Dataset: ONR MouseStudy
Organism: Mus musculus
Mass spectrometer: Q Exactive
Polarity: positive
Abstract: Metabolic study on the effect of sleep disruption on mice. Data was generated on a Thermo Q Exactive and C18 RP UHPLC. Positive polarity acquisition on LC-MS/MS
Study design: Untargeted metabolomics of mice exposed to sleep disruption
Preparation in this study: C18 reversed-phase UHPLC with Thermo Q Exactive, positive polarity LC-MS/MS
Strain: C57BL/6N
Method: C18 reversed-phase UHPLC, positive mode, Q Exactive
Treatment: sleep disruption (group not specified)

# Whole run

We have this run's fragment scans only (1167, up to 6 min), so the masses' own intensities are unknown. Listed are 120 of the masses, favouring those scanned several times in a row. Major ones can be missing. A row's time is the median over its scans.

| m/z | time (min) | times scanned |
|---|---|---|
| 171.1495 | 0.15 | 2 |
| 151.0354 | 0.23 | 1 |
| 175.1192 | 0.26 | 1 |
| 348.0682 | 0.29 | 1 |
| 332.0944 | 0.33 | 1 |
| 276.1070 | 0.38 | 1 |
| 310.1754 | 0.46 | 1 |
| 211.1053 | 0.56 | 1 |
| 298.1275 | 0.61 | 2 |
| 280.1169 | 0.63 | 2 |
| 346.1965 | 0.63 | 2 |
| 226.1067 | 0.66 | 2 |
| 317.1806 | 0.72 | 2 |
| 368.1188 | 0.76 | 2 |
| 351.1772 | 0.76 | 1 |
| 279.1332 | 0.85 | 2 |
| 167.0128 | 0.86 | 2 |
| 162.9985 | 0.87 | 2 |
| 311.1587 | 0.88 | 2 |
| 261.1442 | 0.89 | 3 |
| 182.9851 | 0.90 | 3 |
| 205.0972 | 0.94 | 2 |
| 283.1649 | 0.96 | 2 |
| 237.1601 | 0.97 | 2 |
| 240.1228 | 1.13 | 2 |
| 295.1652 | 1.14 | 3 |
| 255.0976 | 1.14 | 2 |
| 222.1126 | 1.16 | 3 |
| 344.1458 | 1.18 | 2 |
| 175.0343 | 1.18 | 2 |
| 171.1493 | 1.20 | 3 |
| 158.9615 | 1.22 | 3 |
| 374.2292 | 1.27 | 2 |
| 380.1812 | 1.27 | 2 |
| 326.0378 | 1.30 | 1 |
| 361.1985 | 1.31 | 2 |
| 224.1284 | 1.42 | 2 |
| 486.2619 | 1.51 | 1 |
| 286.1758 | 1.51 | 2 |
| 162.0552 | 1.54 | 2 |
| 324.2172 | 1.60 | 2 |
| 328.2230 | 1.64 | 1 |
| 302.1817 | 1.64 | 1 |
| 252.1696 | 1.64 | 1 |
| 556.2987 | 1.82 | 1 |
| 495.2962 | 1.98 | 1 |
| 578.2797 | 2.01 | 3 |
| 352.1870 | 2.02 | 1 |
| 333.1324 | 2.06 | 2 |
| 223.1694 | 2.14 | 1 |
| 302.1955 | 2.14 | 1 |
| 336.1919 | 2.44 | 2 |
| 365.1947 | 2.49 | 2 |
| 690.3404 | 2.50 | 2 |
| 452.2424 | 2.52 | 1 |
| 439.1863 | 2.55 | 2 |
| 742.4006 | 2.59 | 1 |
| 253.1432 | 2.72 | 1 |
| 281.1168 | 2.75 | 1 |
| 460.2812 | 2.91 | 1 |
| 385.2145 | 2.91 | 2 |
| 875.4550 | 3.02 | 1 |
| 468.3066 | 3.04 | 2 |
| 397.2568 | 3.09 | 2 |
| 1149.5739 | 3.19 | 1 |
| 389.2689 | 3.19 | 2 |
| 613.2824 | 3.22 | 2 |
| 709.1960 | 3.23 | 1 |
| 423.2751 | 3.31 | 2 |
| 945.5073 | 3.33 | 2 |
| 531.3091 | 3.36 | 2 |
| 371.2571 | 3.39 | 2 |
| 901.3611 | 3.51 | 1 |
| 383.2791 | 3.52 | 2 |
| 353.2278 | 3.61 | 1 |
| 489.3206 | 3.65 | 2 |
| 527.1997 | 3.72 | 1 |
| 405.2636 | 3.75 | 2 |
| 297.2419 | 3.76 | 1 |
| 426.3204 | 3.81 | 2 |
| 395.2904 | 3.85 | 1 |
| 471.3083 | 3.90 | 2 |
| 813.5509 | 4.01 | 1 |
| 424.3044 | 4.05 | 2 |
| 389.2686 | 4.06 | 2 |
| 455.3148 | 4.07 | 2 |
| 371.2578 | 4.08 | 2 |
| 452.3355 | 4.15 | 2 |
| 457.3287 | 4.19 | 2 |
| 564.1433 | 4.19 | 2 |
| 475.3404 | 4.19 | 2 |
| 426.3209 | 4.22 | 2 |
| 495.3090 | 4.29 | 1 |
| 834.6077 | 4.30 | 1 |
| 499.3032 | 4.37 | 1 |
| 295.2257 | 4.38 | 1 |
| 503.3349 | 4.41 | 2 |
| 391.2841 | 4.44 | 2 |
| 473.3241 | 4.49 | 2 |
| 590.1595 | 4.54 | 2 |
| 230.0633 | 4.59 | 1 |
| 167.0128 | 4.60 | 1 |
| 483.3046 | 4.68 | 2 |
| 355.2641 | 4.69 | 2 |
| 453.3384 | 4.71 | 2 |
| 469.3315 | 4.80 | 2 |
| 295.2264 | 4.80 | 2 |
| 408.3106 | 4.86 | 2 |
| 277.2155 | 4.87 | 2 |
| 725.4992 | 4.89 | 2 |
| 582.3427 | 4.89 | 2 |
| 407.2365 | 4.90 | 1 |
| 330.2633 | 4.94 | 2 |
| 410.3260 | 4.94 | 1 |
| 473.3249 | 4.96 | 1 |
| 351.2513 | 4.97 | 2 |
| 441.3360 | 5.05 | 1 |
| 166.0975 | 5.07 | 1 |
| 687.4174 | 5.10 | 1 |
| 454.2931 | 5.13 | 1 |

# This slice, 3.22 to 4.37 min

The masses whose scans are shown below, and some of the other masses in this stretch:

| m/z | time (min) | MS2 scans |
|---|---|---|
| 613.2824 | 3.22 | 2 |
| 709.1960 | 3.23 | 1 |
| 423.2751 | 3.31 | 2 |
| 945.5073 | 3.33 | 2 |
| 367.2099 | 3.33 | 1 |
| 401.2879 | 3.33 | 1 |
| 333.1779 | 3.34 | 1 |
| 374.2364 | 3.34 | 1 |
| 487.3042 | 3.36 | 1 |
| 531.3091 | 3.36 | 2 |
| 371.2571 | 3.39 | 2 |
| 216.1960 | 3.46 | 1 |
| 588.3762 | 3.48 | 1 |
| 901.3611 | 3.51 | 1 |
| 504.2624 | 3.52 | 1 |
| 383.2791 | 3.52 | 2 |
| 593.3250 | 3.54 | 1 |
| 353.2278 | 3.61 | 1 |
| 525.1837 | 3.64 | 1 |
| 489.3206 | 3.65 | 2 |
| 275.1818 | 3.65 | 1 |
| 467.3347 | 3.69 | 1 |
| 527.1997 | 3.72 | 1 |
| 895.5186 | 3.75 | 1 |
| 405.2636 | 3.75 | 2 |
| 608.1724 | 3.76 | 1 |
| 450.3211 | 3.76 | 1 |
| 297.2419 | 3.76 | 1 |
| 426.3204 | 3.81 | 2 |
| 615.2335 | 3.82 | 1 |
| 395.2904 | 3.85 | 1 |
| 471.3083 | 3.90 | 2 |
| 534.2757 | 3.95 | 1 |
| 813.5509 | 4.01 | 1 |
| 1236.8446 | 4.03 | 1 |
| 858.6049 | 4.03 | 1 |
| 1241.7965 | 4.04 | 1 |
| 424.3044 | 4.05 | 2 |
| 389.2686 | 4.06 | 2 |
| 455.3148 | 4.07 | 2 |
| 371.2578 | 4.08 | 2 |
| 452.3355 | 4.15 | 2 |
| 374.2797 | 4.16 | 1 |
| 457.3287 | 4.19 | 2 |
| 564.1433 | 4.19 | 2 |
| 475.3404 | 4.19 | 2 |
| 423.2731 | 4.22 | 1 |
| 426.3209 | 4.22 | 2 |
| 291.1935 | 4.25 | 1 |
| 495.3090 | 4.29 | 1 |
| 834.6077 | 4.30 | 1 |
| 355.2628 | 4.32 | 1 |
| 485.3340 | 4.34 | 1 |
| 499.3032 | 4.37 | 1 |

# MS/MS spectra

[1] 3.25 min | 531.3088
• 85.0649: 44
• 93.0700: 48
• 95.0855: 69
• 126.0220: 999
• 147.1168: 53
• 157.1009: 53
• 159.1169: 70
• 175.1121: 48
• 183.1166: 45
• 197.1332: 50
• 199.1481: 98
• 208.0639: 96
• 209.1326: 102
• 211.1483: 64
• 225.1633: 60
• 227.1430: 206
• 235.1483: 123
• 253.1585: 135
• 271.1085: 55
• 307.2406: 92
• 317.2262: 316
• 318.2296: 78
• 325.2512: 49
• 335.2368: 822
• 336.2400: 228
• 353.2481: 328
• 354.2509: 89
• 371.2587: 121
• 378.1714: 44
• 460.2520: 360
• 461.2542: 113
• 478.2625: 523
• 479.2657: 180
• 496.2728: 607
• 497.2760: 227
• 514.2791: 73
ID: Ion formula probably C26H47N2O7S+. (p = 0.67).
Peak assignments:
85.0649 = C5H9O+
93.0700 = C7H9+
95.0855 = C7H11+
126.0220 = C2H8NO3S+
147.1168 = C11H15+
157.1009 = C12H13+
159.1169 = C12H15+
175.1121 = C12H15O+
183.1166 = C14H15+
197.1332 = C15H17+
199.1481 = C15H19+
208.0639 = C7H14NO4S+
211.1483 = C16H19+
225.1633 = C17H21+
227.1430 = C16H19O+
271.1085 = C15H15N2O3+
325.2512 = C23H33O+
371.2587 = C24H35O3+
460.2520 = C26H38NO4S+
478.2625 = C26H40NO5S+ (2 H2O + NH3 lost)
496.2728 = C26H42NO6S+ (H2O + NH3 lost)
Candidates for C26H43NO7S [M+NH4]+, with the chance of each:
CC(CCC(=O)NCCS(=O)(=O)O)C1CCC2C3C(=O)C(O)C4CC(O)CCC4(C)C3CCC12C (in silico) (0.14)
none of these (0.86)

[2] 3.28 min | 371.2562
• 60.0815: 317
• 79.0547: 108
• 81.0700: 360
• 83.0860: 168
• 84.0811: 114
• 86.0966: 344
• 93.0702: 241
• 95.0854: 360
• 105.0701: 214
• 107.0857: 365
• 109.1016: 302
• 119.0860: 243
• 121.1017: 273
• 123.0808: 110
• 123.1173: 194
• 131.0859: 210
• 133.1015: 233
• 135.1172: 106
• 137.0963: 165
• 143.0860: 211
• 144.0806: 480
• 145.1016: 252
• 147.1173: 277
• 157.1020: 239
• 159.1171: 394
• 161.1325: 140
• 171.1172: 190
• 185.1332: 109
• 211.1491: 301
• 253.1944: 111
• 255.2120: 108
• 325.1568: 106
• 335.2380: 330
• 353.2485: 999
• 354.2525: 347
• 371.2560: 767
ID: By mass alone: 171.1172 C13H15+, 161.1325 C12H17+, 159.1171 C12H15+, 157.1020 C12H13+, 147.1173 C11H15+, 145.1016 C11H13+, 144.0806 C10H10N+, 143.0860 C11H11+, 137.0963 C9H13O+, 135.1172 C10H15+, 133.1015 C10H13+, 131.0859 C10H11+, 123.1173 C9H15+, 123.0808 C8H11O+, 121.1017 C9H13+, 119.0860 C9H11+, 109.1016 C8H13+, 107.0857 C8H11+, 105.0701 C8H9+, 95.0854 C7H11+, 93.0702 C7H9+, 86.0966 C5H12N+, 84.0811 C5H10N+, 83.0860 C6H11+, 81.0700 C6H9+, 79.0547 C6H7+, 60.0815 C3H10N+. Often a marker: 86.0966 (leucine or isoleucine immonium); isomers are possible.

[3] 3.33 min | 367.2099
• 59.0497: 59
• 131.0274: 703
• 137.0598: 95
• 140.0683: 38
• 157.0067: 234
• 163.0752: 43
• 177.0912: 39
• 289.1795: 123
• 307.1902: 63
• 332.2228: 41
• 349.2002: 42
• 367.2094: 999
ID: Ion formula C20H31O6+; adduct and structure open. A better scan would help confirm this.

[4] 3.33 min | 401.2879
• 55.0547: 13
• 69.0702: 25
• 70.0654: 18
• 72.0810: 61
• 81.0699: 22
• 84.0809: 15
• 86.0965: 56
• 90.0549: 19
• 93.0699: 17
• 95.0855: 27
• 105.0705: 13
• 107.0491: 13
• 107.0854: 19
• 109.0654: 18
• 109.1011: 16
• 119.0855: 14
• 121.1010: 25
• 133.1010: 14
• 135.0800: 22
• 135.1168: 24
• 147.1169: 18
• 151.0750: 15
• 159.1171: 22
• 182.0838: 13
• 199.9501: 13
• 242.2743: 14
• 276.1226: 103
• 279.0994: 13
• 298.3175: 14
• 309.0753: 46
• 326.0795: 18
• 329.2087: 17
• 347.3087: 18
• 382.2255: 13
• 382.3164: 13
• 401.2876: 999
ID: By mass alone: 159.1171 C12H15+, 147.1169 C11H15+, 135.1168 C10H15+, 133.1010 C10H13+, 121.1010 C9H13+, 119.0855 C9H11+, 109.1011 C8H13+, 109.0654 C7H9O+, 107.0854 C8H11+, 105.0705 C8H9+, 95.0855 C7H11+, 93.0699 C7H9+, 90.0549 C3H8NO2+, 86.0965 C5H12N+, 84.0809 C5H10N+, 81.0699 C6H9+, 72.0810 C4H10N+, 70.0654 C4H8N+, 69.0702 C5H9+, 55.0547 C4H7+. Often a marker: 86.0965 (leucine or isoleucine immonium), 70.0654 (proline immonium); isomers are possible.

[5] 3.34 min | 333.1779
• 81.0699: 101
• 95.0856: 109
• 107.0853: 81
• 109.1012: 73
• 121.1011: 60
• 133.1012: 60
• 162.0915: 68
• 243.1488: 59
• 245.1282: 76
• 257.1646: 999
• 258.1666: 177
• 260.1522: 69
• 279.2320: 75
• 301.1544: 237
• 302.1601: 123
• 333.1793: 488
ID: Ion formula probably C16H26N2NaO4+. The call may need more than this one scan. (p = 0.68).
Peak assignments:
81.0699 = C6H9+
95.0856 = C7H11+
107.0853 = C8H11+
109.1012 = C8H13+
121.1011 = C9H13+
133.1012 = C10H13+
162.0915 = C10H12NO+
243.1488 = C15H19N2O+
245.1282 = C14H17N2O2+
257.1646 = C16H21N2O+
302.1601 = C15H23N2NaO3+•
333.1793 = C16H26N2NaO4+ precursor

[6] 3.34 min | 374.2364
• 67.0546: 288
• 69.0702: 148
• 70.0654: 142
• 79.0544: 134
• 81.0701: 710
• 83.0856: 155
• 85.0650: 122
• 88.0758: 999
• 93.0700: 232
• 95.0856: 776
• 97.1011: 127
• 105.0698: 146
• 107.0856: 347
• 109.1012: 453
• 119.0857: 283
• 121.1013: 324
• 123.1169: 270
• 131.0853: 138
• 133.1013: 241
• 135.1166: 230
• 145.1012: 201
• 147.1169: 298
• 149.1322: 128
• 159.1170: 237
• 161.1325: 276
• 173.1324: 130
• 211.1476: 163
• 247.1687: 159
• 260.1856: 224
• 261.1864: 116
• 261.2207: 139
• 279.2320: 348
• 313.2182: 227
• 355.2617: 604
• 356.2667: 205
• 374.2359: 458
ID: Ranked ion formulas (unconfirmed): C19H36NO4S+, score 0.57. Top candidate: [M+H]+ of C19H35NO4S. Assuming C19H36NO4S+: assigned product ions: 313.2182 C18H33O2S+, 279.2320 C18H31O2+, 261.2207 C18H29O+, 260.1856 C13H26NO4+, 247.1687 C16H23O2+, 211.1476 C16H19+, 173.1324 C13H17+, 161.1325 C12H17+, 159.1170 C12H15+, 149.1322 C11H17+, 147.1169 C11H15+, 145.1012 C11H13+, 135.1166 C10H15+, 133.1013 C10H13+, 131.0853 C10H11+, 123.1169 C9H15+, 121.1013 C9H13+, 119.0857 C9H11+, 109.1012 C8H13+, 107.0856 C8H11+, 105.0698 C8H9+, 97.1011 C7H13+, 95.0856 C7H11+, 93.0700 C7H9+, 88.0758 C4H10NO+, 85.0650 C5H9O+, 83.0856 C6H11+, 81.0701 C6H9+, 79.0544 C6H7+, 70.0654 C4H8N+, 69.0702 C5H9+, 67.0546 C5H7+.

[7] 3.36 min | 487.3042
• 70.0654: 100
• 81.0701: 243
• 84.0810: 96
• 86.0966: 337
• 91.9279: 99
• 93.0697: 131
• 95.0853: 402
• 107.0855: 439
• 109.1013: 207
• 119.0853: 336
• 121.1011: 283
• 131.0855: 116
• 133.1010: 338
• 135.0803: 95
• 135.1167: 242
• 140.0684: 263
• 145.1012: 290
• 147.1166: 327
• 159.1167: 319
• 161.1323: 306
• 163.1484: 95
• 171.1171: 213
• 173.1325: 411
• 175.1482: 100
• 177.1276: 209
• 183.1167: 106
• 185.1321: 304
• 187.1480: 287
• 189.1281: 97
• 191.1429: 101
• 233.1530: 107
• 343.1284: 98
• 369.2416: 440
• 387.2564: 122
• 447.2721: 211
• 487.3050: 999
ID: By mass alone: 173.1325 C13H17+, 171.1171 C13H15+, 163.1484 C12H19+, 161.1323 C12H17+, 159.1167 C12H15+, 147.1166 C11H15+, 145.1012 C11H13+, 135.1167 C10H15+, 133.1010 C10H13+, 131.0855 C10H11+, 121.1011 C9H13+, 119.0853 C9H11+, 109.1013 C8H13+, 107.0855 C8H11+, 95.0853 C7H11+, 93.0697 C7H9+, 86.0966 C5H12N+, 84.0810 C5H10N+, 81.0701 C6H9+, 70.0654 C4H8N+. Often a marker: 86.0966 (leucine or isoleucine immonium), 84.0810 (lysine or pipecolate immonium), 70.0654 (proline immonium); isomers are possible.

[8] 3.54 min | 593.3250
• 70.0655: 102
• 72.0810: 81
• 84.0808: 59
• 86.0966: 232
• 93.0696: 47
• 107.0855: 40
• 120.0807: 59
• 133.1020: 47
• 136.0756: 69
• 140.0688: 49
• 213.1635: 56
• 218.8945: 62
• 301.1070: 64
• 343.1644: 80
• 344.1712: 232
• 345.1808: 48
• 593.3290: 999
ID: Ranked ion formulas (unconfirmed): C31H49N2O7S+, score 0.08. By mass alone: 133.1020 C10H13+, 120.0807 C8H10N+, 107.0855 C8H11+, 93.0696 C7H9+, 86.0966 C5H12N+, 84.0808 C5H10N+, 72.0810 C4H10N+, 70.0655 C4H8N+. Often a marker: 120.0807 (phenylalanine immonium), 86.0966 (leucine or isoleucine immonium), 84.0808 (lysine or pipecolate immonium); isomers are possible.

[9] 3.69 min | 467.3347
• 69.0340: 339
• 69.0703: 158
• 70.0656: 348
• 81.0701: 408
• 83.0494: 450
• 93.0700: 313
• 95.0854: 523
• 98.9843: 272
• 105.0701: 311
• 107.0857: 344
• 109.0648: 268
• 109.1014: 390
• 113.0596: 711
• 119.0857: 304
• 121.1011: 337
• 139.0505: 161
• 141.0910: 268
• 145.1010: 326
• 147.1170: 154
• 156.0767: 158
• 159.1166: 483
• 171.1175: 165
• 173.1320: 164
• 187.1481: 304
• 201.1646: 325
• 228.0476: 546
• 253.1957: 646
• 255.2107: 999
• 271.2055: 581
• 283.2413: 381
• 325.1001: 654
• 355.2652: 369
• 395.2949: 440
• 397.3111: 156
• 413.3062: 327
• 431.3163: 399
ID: By mass alone: 173.1320 C13H17+, 171.1175 C13H15+, 159.1166 C12H15+, 156.0767 C6H10N3O2+, 147.1170 C11H15+, 145.1010 C11H13+, 141.0910 C8H13O2+, 121.1011 C9H13+, 119.0857 C9H11+, 109.1014 C8H13+, 109.0648 C7H9O+, 107.0857 C8H11+, 105.0701 C8H9+, 95.0854 C7H11+, 93.0700 C7H9+, 83.0494 C5H7O+, 81.0701 C6H9+, 70.0656 C4H8N+, 69.0703 C5H9+, 69.0340 C4H5O+. Often a marker: 70.0656 (proline immonium); isomers are possible.

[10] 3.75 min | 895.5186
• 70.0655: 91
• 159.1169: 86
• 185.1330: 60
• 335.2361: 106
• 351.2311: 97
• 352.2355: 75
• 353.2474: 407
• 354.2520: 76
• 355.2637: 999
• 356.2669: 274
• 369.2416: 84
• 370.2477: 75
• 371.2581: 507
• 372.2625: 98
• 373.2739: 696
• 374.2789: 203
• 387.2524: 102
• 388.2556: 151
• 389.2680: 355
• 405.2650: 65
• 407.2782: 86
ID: By mass alone: 159.1169 C12H15+, 70.0655 C4H8N+.

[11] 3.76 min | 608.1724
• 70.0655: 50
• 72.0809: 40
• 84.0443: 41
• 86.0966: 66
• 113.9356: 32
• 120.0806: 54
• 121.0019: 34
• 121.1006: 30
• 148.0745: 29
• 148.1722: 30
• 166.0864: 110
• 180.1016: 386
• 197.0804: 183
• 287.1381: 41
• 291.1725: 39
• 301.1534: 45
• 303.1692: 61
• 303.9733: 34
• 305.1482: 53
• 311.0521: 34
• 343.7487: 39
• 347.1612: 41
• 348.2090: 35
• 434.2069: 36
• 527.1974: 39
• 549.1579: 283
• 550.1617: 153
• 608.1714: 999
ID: By mass alone: 121.1006 C9H13+, 120.0806 C8H10N+, 86.0966 C5H12N+, 84.0443 C4H6NO+, 72.0809 C4H10N+, 70.0655 C4H8N+. Often a marker: 86.0966 (leucine or isoleucine immonium); isomers are possible.

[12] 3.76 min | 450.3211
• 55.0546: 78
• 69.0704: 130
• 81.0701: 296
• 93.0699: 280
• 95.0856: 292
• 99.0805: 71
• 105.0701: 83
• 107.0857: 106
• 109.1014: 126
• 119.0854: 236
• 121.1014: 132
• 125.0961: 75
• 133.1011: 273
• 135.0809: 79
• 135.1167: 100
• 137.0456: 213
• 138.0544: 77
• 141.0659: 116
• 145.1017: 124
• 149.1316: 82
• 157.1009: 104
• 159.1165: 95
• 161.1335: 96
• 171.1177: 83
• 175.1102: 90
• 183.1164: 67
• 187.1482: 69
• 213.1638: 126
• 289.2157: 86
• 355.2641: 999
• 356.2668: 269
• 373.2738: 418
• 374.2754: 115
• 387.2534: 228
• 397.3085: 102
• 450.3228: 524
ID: Ion formula probably C26H44NO5+. (p = 0.50).
Peak assignments:
55.0546 = C4H7+
69.0704 = C5H9+
81.0701 = C6H9+
93.0699 = C7H9+
95.0856 = C7H11+
99.0805 = C6H11O+
105.0701 = C8H9+
107.0857 = C8H11+
109.1014 = C8H13+
119.0854 = C9H11+
121.1014 = C9H13+
125.0961 = C8H13O+
133.1011 = C10H13+
135.0809 = C9H11O+
135.1167 = C10H15+
145.1017 = C11H13+
149.1316 = C11H17+
157.1009 = C12H13+
159.1165 = C12H15+
171.1177 = C13H15+
183.1164 = C14H15+
187.1482 = C14H19+
213.1638 = C16H21+
289.2157 = C19H29O2+
355.2641 = C24H35O2+
373.2738 = C24H37O3+ (C2H7NO2 lost)
387.2534 = C24H35O4+
450.3228 = C26H44NO5+ precursor

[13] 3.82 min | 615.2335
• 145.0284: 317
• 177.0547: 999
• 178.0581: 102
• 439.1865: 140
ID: Ion formula probably C34H35N2O9+. (p = 0.78).
Peak assignments:
145.0284 = C9H5O2+
177.0547 = C10H9O3+
439.1865 = C24H27N2O6+

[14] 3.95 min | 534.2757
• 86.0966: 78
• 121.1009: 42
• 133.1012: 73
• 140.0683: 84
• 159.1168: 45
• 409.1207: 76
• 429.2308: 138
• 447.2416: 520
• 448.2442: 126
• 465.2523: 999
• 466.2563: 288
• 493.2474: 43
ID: By mass alone: 133.1012 C10H13+, 86.0966 C5H12N+.

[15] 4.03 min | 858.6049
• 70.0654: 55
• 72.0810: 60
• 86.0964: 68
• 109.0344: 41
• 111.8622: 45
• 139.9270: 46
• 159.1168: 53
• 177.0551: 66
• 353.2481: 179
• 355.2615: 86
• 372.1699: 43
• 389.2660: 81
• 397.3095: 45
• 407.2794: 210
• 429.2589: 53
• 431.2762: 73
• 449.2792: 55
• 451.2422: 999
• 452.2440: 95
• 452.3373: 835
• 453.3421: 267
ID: By mass alone: 159.1168 C12H15+, 86.0964 C5H12N+, 72.0810 C4H10N+, 70.0654 C4H8N+.

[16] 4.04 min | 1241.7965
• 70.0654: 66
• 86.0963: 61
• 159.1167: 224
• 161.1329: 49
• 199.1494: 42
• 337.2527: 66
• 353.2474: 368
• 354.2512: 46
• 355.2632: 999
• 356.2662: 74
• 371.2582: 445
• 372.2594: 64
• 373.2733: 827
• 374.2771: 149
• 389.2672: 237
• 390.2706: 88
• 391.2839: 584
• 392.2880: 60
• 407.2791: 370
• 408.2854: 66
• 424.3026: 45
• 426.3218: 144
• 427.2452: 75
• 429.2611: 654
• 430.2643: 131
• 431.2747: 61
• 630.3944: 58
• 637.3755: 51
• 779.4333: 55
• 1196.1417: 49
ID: By mass alone: 159.1167 C12H15+, 86.0963 C5H12N+, 70.0654 C4H8N+.

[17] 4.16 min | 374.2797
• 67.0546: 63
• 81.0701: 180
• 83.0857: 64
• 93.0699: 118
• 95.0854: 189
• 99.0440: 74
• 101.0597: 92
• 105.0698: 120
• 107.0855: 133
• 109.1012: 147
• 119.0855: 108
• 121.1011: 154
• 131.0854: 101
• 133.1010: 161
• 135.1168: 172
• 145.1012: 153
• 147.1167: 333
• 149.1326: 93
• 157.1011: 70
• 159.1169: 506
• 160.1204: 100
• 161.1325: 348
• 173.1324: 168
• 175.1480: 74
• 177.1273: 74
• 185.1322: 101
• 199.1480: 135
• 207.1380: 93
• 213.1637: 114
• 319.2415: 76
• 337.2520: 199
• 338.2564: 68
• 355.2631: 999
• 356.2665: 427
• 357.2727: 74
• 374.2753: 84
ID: By mass alone: 173.1324 C13H17+, 161.1325 C12H17+, 159.1169 C12H15+, 157.1011 C12H13+, 149.1326 C11H17+, 147.1167 C11H15+, 145.1012 C11H13+, 135.1168 C10H15+, 133.1010 C10H13+, 131.0854 C10H11+, 121.1011 C9H13+, 119.0855 C9H11+, 109.1012 C8H13+, 107.0855 C8H11+, 105.0698 C8H9+, 95.0854 C7H11+, 93.0699 C7H9+, 83.0857 C6H11+, 81.0701 C6H9+, 67.0546 C5H7+.

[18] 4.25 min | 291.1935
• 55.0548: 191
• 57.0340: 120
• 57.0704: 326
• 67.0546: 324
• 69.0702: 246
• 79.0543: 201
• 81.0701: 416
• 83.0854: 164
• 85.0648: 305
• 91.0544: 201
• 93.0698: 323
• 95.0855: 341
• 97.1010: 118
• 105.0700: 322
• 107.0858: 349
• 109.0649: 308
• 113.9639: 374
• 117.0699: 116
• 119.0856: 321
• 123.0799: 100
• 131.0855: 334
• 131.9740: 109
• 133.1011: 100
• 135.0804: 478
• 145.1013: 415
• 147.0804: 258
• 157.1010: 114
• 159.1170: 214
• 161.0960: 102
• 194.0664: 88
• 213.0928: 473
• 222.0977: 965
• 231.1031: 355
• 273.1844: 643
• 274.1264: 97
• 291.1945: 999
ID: Ion formula C18H27O3+; adduct and structure open. (p = 1.00).
Peak assignments:
55.0548 = C4H7+
57.0340 = C3H5O+
57.0704 = C4H9+
67.0546 = C5H7+
69.0702 = C5H9+
79.0543 = C6H7+
81.0701 = C6H9+
83.0854 = C6H11+
85.0648 = C5H9O+
91.0544 = C7H7+
93.0698 = C7H9+
95.0855 = C7H11+
97.1010 = C7H13+
105.0700 = C8H9+
107.0858 = C8H11+
109.0649 = C7H9O+
117.0699 = C9H9+
119.0856 = C9H11+
123.0799 = C8H11O+
131.0855 = C10H11+
133.1011 = C10H13+
135.0804 = C9H11O+
145.1013 = C11H13+
147.0804 = C10H11O+
157.1010 = C12H13+
159.1170 = C12H15+
161.0960 = C11H13O+
273.1844 = C18H25O2+ (H2O lost)
291.1945 = C18H27O3+ precursor

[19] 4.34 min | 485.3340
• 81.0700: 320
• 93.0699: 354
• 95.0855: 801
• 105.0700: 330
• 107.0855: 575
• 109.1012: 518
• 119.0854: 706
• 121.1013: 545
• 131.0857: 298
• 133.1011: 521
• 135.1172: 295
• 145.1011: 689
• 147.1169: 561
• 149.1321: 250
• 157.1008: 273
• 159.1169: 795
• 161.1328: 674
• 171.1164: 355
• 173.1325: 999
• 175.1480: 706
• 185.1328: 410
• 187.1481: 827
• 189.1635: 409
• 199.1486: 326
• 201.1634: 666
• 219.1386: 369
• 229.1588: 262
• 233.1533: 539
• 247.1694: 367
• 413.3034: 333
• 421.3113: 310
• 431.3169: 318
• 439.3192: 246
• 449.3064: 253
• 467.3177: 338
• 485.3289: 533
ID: By mass alone: 173.1325 C13H17+, 171.1164 C13H15+, 161.1328 C12H17+, 159.1169 C12H15+, 157.1008 C12H13+, 149.1321 C11H17+, 147.1169 C11H15+, 145.1011 C11H13+, 135.1172 C10H15+, 133.1011 C10H13+, 131.0857 C10H11+, 121.1013 C9H13+, 119.0854 C9H11+, 109.1012 C8H13+, 107.0855 C8H11+, 105.0700 C8H9+, 95.0855 C7H11+, 93.0699 C7H9+, 81.0700 C6H9+.

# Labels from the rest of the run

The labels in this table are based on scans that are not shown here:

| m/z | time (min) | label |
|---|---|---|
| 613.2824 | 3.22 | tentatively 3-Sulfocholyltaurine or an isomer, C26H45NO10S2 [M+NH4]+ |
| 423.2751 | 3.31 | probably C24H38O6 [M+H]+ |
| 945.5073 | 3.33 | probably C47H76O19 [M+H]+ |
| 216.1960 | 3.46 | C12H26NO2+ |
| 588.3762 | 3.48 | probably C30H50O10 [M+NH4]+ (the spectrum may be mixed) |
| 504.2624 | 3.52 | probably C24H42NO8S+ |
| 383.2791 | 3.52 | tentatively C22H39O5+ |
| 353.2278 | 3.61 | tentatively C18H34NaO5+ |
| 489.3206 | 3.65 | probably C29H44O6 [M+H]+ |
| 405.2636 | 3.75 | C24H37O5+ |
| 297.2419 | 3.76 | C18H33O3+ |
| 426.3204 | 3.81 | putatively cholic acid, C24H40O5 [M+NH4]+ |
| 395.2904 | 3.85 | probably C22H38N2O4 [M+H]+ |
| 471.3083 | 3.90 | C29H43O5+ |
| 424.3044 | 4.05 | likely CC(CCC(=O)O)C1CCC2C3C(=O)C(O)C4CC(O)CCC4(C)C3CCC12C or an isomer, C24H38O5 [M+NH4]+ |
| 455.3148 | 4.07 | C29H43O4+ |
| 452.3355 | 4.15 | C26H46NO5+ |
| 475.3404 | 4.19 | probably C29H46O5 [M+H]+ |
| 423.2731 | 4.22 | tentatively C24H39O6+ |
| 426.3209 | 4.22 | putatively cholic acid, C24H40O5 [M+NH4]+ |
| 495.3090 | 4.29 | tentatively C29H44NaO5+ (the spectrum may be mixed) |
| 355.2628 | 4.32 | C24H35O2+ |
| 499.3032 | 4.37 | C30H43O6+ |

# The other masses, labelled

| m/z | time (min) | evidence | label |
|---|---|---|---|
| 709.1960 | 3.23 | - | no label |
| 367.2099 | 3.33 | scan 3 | probably C20H31O6+ |
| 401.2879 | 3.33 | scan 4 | no label |
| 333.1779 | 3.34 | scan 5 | tentatively C16H26N2NaO4+ |
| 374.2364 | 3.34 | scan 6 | no label |
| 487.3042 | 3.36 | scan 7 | no label |
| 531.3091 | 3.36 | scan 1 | tentatively C26H47N2O7S+ |
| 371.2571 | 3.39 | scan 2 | no label |
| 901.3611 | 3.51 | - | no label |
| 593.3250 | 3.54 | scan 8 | no label |
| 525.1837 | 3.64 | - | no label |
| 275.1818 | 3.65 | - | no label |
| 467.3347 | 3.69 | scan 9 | no label |
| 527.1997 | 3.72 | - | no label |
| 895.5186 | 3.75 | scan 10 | no label |
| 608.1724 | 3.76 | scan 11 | no label |
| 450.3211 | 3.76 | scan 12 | tentatively C26H44NO5+ |
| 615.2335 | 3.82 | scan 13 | tentatively C34H35N2O9+ |
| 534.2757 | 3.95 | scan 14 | no label |
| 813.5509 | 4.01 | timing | probably [2M+H]+ of the molecule that gives 424.3044 (C24H38O5) |
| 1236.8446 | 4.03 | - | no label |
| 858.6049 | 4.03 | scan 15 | no label |
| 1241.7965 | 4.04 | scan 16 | no label |
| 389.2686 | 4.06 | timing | probably [M+H-H2O]+ of the molecule that gives 424.3044 (C24H38O5) |
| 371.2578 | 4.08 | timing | probably [M+H-2H2O]+ of the molecule that gives 424.3044 (C24H38O5) |
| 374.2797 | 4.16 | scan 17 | no label |
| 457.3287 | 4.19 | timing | probably [M+H-H2O]+ of the molecule that gives 475.3404 (C29H46O5) |
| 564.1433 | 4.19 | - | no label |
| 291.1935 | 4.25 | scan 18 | C18H27O3+ |
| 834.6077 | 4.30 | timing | probably [2M+NH4]+ of the molecule that gives 426.3209 (putatively cholic acid) |
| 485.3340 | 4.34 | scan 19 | no label |

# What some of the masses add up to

- At 4.05 min, 4 masses probably come from one molecule, likely CC(CCC(=O)O)C1CCC2C3C(=O)C(O)C4CC(O)CCC4(C)C3CCC12C or an isomer (C24H38O5): 424.3044 [M+NH4]+, 389.2686 [M+H-H2O]+, 371.2578 [M+H-2H2O]+ and 813.5509 [2M+H]+.
- At 4.19 min, 2 masses probably come from one molecule, C29H46O5: 475.3404 [M+H]+ and 457.3287 [M+H-H2O]+.
- At 4.22 min, 2 masses probably come from one molecule, putatively cholic acid (C24H40O5): 426.3209 [M+NH4]+ and 834.6077 [2M+NH4]+.